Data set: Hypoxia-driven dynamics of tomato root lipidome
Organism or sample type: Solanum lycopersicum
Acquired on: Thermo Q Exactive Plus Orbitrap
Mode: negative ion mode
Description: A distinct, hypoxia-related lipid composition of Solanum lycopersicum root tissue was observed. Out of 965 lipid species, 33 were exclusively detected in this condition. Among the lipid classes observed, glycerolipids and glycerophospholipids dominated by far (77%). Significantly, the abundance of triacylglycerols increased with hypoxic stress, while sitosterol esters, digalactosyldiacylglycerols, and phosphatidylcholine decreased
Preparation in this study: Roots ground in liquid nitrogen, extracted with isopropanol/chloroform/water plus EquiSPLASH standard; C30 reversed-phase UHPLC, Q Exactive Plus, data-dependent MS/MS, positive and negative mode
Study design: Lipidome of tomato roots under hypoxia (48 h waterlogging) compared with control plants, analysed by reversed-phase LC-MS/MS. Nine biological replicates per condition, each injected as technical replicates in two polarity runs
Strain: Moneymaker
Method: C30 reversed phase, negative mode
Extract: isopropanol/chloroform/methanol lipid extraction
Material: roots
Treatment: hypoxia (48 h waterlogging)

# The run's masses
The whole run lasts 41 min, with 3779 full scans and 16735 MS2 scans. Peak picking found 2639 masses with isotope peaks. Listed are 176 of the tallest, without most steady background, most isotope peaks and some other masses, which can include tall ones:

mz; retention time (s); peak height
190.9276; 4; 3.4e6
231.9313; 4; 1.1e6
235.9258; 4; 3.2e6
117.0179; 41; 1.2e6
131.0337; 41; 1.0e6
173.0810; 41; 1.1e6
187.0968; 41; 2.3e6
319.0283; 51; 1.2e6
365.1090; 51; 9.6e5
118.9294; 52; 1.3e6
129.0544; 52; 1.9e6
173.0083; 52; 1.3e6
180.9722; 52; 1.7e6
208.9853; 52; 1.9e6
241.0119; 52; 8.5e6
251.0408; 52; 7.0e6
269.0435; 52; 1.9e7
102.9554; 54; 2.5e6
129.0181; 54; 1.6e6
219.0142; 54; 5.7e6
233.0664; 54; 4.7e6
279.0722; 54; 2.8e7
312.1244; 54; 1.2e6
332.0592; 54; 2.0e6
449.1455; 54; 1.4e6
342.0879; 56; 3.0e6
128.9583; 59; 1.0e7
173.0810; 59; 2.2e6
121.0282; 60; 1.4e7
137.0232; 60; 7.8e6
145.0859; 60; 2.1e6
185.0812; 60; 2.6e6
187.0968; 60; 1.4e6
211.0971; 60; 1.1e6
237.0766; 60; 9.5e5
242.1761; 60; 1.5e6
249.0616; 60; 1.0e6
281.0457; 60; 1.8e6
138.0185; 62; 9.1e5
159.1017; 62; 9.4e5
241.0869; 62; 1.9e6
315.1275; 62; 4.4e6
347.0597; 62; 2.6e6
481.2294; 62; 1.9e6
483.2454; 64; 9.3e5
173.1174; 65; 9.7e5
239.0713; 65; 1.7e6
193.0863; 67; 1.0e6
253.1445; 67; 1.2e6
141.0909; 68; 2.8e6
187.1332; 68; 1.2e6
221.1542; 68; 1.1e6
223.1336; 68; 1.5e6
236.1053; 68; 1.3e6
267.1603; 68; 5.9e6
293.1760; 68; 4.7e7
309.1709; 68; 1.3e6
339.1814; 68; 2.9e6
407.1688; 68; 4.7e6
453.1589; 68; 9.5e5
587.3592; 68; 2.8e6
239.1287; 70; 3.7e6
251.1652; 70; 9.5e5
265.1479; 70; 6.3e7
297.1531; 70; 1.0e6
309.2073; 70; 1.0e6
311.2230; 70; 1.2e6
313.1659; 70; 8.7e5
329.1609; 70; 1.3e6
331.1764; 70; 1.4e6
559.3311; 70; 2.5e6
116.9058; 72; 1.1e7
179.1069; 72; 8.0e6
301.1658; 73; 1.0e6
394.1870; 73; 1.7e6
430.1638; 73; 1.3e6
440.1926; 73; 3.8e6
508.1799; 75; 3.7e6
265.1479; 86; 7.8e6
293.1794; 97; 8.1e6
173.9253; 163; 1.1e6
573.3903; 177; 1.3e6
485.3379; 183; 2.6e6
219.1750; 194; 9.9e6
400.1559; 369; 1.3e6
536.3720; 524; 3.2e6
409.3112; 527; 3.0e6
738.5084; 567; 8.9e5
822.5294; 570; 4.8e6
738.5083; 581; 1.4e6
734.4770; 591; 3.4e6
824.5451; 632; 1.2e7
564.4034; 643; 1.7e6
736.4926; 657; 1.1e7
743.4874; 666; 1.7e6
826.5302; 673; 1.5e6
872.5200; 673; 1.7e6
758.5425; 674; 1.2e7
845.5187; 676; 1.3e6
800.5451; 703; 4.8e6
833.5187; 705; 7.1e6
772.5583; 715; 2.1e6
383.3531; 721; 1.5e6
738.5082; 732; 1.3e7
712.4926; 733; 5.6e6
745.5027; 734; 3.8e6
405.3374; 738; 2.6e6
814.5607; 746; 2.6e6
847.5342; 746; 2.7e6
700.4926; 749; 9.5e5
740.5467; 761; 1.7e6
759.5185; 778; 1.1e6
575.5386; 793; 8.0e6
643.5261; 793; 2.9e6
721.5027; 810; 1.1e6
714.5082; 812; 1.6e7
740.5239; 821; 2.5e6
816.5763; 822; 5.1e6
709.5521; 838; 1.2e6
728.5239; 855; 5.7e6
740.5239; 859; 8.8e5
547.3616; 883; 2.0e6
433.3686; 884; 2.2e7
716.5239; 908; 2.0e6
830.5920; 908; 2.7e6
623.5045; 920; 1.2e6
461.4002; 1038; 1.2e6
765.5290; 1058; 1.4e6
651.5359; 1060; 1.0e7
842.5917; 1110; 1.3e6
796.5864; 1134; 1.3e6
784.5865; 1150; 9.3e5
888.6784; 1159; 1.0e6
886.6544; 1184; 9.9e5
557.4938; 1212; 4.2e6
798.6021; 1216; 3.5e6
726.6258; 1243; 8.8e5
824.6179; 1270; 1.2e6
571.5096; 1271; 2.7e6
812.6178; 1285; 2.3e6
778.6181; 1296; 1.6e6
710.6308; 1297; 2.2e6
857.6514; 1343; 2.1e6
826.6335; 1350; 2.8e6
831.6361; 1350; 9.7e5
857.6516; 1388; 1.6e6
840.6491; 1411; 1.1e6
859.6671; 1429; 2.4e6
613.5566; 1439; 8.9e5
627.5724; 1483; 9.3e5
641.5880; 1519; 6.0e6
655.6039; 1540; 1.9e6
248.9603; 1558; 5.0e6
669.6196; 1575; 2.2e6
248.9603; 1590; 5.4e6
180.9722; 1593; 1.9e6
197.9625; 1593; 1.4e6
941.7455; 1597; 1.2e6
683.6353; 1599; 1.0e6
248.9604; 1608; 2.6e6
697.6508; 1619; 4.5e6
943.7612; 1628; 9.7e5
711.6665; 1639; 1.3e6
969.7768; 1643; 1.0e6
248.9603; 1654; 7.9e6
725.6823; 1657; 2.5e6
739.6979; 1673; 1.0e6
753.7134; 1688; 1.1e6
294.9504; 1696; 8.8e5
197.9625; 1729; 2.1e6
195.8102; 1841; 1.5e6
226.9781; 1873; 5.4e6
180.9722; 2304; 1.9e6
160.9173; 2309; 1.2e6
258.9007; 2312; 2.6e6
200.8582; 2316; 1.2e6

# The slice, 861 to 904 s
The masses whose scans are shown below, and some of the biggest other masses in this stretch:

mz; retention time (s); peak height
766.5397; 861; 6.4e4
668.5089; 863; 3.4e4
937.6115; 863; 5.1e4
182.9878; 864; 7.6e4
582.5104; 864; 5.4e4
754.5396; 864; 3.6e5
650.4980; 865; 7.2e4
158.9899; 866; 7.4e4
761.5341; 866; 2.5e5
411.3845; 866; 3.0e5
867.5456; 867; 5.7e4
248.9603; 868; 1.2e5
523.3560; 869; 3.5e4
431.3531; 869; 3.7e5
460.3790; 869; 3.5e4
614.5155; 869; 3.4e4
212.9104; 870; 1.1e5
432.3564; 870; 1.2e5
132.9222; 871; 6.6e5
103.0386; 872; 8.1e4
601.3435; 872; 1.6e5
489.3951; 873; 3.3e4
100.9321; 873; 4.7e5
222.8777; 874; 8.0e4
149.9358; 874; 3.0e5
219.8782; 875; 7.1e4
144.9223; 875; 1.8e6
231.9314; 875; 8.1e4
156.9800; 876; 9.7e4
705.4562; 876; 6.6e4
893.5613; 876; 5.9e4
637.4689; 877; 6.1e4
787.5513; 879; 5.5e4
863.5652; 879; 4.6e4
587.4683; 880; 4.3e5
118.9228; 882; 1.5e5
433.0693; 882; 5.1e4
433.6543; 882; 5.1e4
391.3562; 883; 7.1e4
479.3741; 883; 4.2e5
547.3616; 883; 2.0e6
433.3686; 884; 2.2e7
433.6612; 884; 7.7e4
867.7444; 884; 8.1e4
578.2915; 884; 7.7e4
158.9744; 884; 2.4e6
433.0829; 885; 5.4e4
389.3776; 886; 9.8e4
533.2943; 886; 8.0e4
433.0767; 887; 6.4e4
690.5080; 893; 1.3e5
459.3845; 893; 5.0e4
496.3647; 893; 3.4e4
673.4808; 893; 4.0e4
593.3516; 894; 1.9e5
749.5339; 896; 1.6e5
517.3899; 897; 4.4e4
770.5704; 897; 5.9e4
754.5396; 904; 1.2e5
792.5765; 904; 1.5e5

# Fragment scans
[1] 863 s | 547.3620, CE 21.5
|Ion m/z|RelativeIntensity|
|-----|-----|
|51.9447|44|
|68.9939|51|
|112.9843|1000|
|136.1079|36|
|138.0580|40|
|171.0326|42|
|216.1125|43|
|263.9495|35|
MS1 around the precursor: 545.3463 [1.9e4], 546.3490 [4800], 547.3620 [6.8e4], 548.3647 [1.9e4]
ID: The ion is C30H50F3O5-. Another ion of the same compound would help confirm this.

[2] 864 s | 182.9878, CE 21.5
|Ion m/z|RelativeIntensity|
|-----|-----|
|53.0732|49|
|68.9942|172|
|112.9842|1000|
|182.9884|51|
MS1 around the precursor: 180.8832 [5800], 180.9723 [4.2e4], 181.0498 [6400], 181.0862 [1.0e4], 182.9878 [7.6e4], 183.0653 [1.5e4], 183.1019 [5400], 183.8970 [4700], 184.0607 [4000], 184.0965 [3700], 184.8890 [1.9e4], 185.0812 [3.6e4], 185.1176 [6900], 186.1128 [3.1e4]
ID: Likely inorganic or metal-containing ion. A better scan would help confirm this. Confidence 0.78.

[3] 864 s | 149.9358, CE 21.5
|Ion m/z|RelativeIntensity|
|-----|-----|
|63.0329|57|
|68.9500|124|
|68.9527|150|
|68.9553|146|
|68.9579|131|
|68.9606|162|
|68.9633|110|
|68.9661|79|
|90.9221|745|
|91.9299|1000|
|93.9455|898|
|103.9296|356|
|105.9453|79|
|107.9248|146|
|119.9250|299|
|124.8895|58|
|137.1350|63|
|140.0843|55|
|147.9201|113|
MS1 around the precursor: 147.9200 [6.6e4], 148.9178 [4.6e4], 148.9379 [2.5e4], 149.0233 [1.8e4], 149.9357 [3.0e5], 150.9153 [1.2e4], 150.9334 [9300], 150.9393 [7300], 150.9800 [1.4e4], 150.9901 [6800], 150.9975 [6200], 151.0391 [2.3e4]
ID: Likely inorganic or metal-containing ion. Confidence 0.80.

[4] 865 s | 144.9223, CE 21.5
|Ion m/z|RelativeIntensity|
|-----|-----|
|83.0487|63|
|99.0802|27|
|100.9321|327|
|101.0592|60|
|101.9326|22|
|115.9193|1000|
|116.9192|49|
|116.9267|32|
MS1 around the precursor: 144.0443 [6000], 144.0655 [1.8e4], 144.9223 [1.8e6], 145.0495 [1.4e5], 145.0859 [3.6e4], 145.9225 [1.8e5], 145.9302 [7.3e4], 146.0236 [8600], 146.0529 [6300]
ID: Likely inorganic or metal-containing ion. Confidence 0.80.

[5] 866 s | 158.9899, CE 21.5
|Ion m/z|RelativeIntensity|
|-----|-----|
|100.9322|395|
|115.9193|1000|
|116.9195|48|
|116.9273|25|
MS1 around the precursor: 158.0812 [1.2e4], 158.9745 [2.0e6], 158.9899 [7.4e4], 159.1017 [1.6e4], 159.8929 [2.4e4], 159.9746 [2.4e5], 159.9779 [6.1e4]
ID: Likely inorganic or metal-containing ion. Confidence 0.80. The spectrum may be mixed.

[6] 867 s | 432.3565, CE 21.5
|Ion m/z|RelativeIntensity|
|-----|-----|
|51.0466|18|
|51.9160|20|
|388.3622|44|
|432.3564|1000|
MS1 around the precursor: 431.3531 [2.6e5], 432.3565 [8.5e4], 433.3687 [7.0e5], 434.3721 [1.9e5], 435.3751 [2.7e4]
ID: Tentative composition C28H47O3-. The selected precursor is its M+1 isotope peak.

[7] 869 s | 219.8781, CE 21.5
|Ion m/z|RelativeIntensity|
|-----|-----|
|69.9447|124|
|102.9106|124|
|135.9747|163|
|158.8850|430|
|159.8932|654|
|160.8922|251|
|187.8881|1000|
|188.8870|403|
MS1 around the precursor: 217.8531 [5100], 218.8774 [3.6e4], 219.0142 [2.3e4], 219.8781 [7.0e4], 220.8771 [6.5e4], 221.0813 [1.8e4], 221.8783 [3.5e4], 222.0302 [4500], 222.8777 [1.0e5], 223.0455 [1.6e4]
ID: Likely inorganic or metal-containing ion. Confidence 0.80.

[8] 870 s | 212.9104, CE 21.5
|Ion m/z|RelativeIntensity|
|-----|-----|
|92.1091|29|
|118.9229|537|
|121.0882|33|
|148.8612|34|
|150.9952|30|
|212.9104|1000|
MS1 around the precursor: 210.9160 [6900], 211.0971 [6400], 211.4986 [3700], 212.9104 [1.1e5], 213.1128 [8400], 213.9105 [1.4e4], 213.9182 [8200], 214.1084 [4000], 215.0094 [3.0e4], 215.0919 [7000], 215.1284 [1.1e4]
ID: Likely inorganic or metal-containing ion. Confidence 0.65.

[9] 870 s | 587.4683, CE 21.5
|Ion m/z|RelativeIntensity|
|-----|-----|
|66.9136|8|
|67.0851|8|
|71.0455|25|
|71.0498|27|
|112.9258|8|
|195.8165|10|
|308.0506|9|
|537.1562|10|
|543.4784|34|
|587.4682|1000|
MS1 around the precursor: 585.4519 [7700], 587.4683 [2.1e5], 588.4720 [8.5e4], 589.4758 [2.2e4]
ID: Tentative composition C37H63O5-.

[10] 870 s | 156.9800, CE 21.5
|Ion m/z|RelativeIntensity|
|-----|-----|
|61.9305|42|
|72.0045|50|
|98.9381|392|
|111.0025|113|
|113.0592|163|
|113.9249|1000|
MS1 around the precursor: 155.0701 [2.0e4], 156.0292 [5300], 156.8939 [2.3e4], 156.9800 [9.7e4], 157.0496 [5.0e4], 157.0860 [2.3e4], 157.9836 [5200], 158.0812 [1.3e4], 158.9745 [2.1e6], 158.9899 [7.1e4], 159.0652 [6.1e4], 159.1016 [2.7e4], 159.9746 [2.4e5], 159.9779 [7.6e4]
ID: Likely inorganic or metal-containing ion. Confidence 0.80.

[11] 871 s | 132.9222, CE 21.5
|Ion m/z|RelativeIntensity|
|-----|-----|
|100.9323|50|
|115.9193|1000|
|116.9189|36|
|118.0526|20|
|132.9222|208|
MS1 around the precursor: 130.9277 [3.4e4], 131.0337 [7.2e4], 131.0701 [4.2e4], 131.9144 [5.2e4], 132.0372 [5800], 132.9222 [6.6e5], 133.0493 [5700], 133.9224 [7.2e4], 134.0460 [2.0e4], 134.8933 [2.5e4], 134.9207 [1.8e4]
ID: Likely inorganic or metal-containing ion. A better scan would help confirm this. Confidence 0.78.

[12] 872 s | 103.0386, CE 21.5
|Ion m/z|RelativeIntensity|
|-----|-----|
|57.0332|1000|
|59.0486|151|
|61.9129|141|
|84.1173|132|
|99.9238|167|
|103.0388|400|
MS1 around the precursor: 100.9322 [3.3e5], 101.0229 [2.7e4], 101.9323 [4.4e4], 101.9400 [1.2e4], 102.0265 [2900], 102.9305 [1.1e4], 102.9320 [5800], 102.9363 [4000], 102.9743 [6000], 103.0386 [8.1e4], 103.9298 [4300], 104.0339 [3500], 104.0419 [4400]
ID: Mass differences fit CO2 to 59.0486, CH2O2 to 57.0332. Formula: undetermined. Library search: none.

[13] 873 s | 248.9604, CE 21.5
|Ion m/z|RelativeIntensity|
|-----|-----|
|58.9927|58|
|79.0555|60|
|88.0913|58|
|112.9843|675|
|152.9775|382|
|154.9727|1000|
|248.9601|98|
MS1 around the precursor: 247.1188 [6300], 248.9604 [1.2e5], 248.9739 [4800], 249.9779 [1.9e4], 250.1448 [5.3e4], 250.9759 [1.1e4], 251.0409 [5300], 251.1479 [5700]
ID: Likely inorganic or metal-containing ion. Confidence 0.80.

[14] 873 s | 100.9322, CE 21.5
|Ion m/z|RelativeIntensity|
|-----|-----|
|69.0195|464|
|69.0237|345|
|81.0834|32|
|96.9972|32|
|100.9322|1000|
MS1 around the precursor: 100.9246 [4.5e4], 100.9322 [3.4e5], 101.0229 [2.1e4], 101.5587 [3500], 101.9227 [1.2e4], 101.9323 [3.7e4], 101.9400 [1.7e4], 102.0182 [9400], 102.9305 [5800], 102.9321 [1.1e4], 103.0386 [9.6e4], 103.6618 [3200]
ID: Likely inorganic or metal-containing ion. A better scan would help confirm this. Confidence 0.77.

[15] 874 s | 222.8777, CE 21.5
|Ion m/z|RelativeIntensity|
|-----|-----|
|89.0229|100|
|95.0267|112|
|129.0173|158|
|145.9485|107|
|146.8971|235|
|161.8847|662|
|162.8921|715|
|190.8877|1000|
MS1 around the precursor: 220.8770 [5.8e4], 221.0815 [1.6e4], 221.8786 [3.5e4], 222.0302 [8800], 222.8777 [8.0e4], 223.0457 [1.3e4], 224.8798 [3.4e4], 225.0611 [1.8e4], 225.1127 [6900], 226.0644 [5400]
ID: Likely inorganic or metal-containing ion. Confidence 0.80.

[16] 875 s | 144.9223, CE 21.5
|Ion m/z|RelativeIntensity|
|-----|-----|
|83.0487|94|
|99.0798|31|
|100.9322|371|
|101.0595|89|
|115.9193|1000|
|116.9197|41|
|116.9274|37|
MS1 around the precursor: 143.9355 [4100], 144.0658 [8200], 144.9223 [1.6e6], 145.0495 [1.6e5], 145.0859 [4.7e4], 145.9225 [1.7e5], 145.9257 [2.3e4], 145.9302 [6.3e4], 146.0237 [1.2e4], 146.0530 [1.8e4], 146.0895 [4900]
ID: Likely inorganic or metal-containing ion. Confidence 0.80.

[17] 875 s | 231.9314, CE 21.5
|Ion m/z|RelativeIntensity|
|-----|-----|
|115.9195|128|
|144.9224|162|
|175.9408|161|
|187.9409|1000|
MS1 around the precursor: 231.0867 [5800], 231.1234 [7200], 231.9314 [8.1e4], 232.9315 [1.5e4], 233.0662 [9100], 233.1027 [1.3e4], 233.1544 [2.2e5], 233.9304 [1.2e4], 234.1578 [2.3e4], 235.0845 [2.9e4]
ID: Likely inorganic or metal-containing ion. Confidence 0.65.

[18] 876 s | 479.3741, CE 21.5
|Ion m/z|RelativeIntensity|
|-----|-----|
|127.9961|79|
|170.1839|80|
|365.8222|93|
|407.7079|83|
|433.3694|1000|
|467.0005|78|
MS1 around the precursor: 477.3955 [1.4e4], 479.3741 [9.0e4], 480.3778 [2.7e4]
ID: Tentative composition C29H51O5-. Confidence 0.83.
Annotated peaks: 433.3694: C28H49O3- loss of CH2O2

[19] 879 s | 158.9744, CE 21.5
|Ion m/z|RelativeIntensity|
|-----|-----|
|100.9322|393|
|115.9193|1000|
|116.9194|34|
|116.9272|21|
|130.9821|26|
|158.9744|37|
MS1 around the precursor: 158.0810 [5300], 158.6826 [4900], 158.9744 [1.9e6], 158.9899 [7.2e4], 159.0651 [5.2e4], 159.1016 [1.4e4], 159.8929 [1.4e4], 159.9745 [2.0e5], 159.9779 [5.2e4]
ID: Likely inorganic or metal-containing ion. Confidence 0.80.

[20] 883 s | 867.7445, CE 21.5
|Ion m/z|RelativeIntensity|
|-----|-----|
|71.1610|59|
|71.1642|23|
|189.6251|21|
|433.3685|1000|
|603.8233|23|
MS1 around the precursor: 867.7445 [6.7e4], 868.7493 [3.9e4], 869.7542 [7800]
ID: Comes out with scan 18, and the two masses fit one molecule, C28H50O3, as [M+HCOO]- there and [2M-H]- here. The ion is then C56H99O6-.
Annotated peaks: 433.3685: C28H49O3-

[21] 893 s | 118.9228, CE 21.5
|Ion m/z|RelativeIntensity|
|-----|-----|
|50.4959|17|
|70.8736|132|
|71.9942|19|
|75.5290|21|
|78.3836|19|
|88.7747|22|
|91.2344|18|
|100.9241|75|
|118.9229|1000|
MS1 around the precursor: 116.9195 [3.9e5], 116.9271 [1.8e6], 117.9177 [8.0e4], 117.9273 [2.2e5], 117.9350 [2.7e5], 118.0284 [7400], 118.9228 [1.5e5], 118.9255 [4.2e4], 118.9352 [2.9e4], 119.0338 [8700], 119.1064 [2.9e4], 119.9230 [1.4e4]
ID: Likely inorganic or metal-containing ion. A better scan would help confirm this. Confidence 0.78.

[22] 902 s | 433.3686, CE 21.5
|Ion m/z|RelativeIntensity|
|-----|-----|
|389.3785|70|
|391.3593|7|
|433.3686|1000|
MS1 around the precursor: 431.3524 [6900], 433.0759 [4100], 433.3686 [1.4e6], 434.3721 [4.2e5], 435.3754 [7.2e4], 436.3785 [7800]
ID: This mass peaks at the same time as that of scan 18, and together they fit one molecule, C28H50O3, as [M+HCOO]- there and [M-H]- here. The ion is then C28H49O3-.
Possible structures for C28H50O3 [M-H]- (probability): 4-hydroxy-6-tricosylpyran-2-one, CCCCCCCCCCCCCCCCCCCCCCCc1cc(O)cc(=O)o1 (0.49); something else (0.51)
Annotated peaks: 389.3785: C27H49O- loss of CO2; 433.3686: C28H49O3- precursor

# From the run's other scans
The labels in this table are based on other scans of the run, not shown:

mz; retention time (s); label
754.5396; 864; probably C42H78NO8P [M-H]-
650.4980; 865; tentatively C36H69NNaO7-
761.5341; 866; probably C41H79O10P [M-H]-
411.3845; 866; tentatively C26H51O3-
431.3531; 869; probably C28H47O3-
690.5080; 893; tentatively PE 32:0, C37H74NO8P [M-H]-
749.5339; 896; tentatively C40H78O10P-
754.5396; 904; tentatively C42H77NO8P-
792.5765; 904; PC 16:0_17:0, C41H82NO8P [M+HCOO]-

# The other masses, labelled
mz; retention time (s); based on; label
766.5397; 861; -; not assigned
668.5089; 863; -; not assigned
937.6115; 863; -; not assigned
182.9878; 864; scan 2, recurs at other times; probably an inorganic or metal-containing ion (perhaps background, or a peak's tail)
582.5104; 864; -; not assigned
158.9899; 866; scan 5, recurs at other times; probably an inorganic or metal-containing ion (perhaps background, or a peak's tail)
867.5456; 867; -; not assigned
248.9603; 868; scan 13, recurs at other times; probably an inorganic or metal-containing ion (perhaps background, or a peak's tail)
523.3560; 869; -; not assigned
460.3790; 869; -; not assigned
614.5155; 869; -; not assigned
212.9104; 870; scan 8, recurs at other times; probably an inorganic or metal-containing ion (perhaps background, or a peak's tail)
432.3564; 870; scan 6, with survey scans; probably an isotope peak of 431.3531
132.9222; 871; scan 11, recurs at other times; probably an inorganic or metal-containing ion (perhaps background, or a peak's tail)
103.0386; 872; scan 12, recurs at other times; not assigned (perhaps background, or a peak's tail)
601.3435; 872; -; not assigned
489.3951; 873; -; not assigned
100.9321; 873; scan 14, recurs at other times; probably an inorganic or metal-containing ion (perhaps background, or a peak's tail)
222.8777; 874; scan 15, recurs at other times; probably an inorganic or metal-containing ion (perhaps background, or a peak's tail)
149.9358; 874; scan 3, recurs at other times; probably an inorganic or metal-containing ion (perhaps background, or a peak's tail)
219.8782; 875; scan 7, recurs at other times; probably an inorganic or metal-containing ion (perhaps background, or a peak's tail)
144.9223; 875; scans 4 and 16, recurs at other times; probably an inorganic or metal-containing ion (perhaps background, or a peak's tail)
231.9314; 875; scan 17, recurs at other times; probably an inorganic or metal-containing ion (perhaps background, or a peak's tail)
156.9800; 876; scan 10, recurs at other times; probably an inorganic or metal-containing ion (perhaps background, or a peak's tail)
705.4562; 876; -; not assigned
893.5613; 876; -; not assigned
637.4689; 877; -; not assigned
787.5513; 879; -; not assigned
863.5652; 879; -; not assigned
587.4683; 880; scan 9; tentatively C37H63O5-
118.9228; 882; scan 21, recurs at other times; probably an inorganic or metal-containing ion (perhaps background, or a peak's tail)
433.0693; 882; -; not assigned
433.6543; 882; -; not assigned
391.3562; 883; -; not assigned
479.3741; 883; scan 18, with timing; probably [M+HCOO]- of the molecule that gives 433.3686 (C28H50O3)
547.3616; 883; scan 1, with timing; probably [M+CF3COO]- of the molecule that gives 433.3686 (C28H50O3)
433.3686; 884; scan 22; probably C28H50O3 [M-H]-
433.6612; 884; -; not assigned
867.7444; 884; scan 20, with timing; probably [2M-H]- of the molecule that gives 433.3686 (C28H50O3)
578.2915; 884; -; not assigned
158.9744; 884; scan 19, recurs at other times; probably an inorganic or metal-containing ion (perhaps background, or a peak's tail)
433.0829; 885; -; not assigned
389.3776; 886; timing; probably an in-source fragment of the molecule that gives 433.3686 (C28H50O3)
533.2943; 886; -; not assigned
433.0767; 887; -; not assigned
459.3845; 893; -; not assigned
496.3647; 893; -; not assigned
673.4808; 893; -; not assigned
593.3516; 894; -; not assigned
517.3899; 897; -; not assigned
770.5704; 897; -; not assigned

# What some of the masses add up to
- At 884 s, 5 masses probably come from one molecule, C28H50O3: 433.3686 [M-H]-, 479.3741 [M+HCOO]-, 547.3616 [M+CF3COO]-, 867.7444 [2M-H]- and 389.3776 fragment.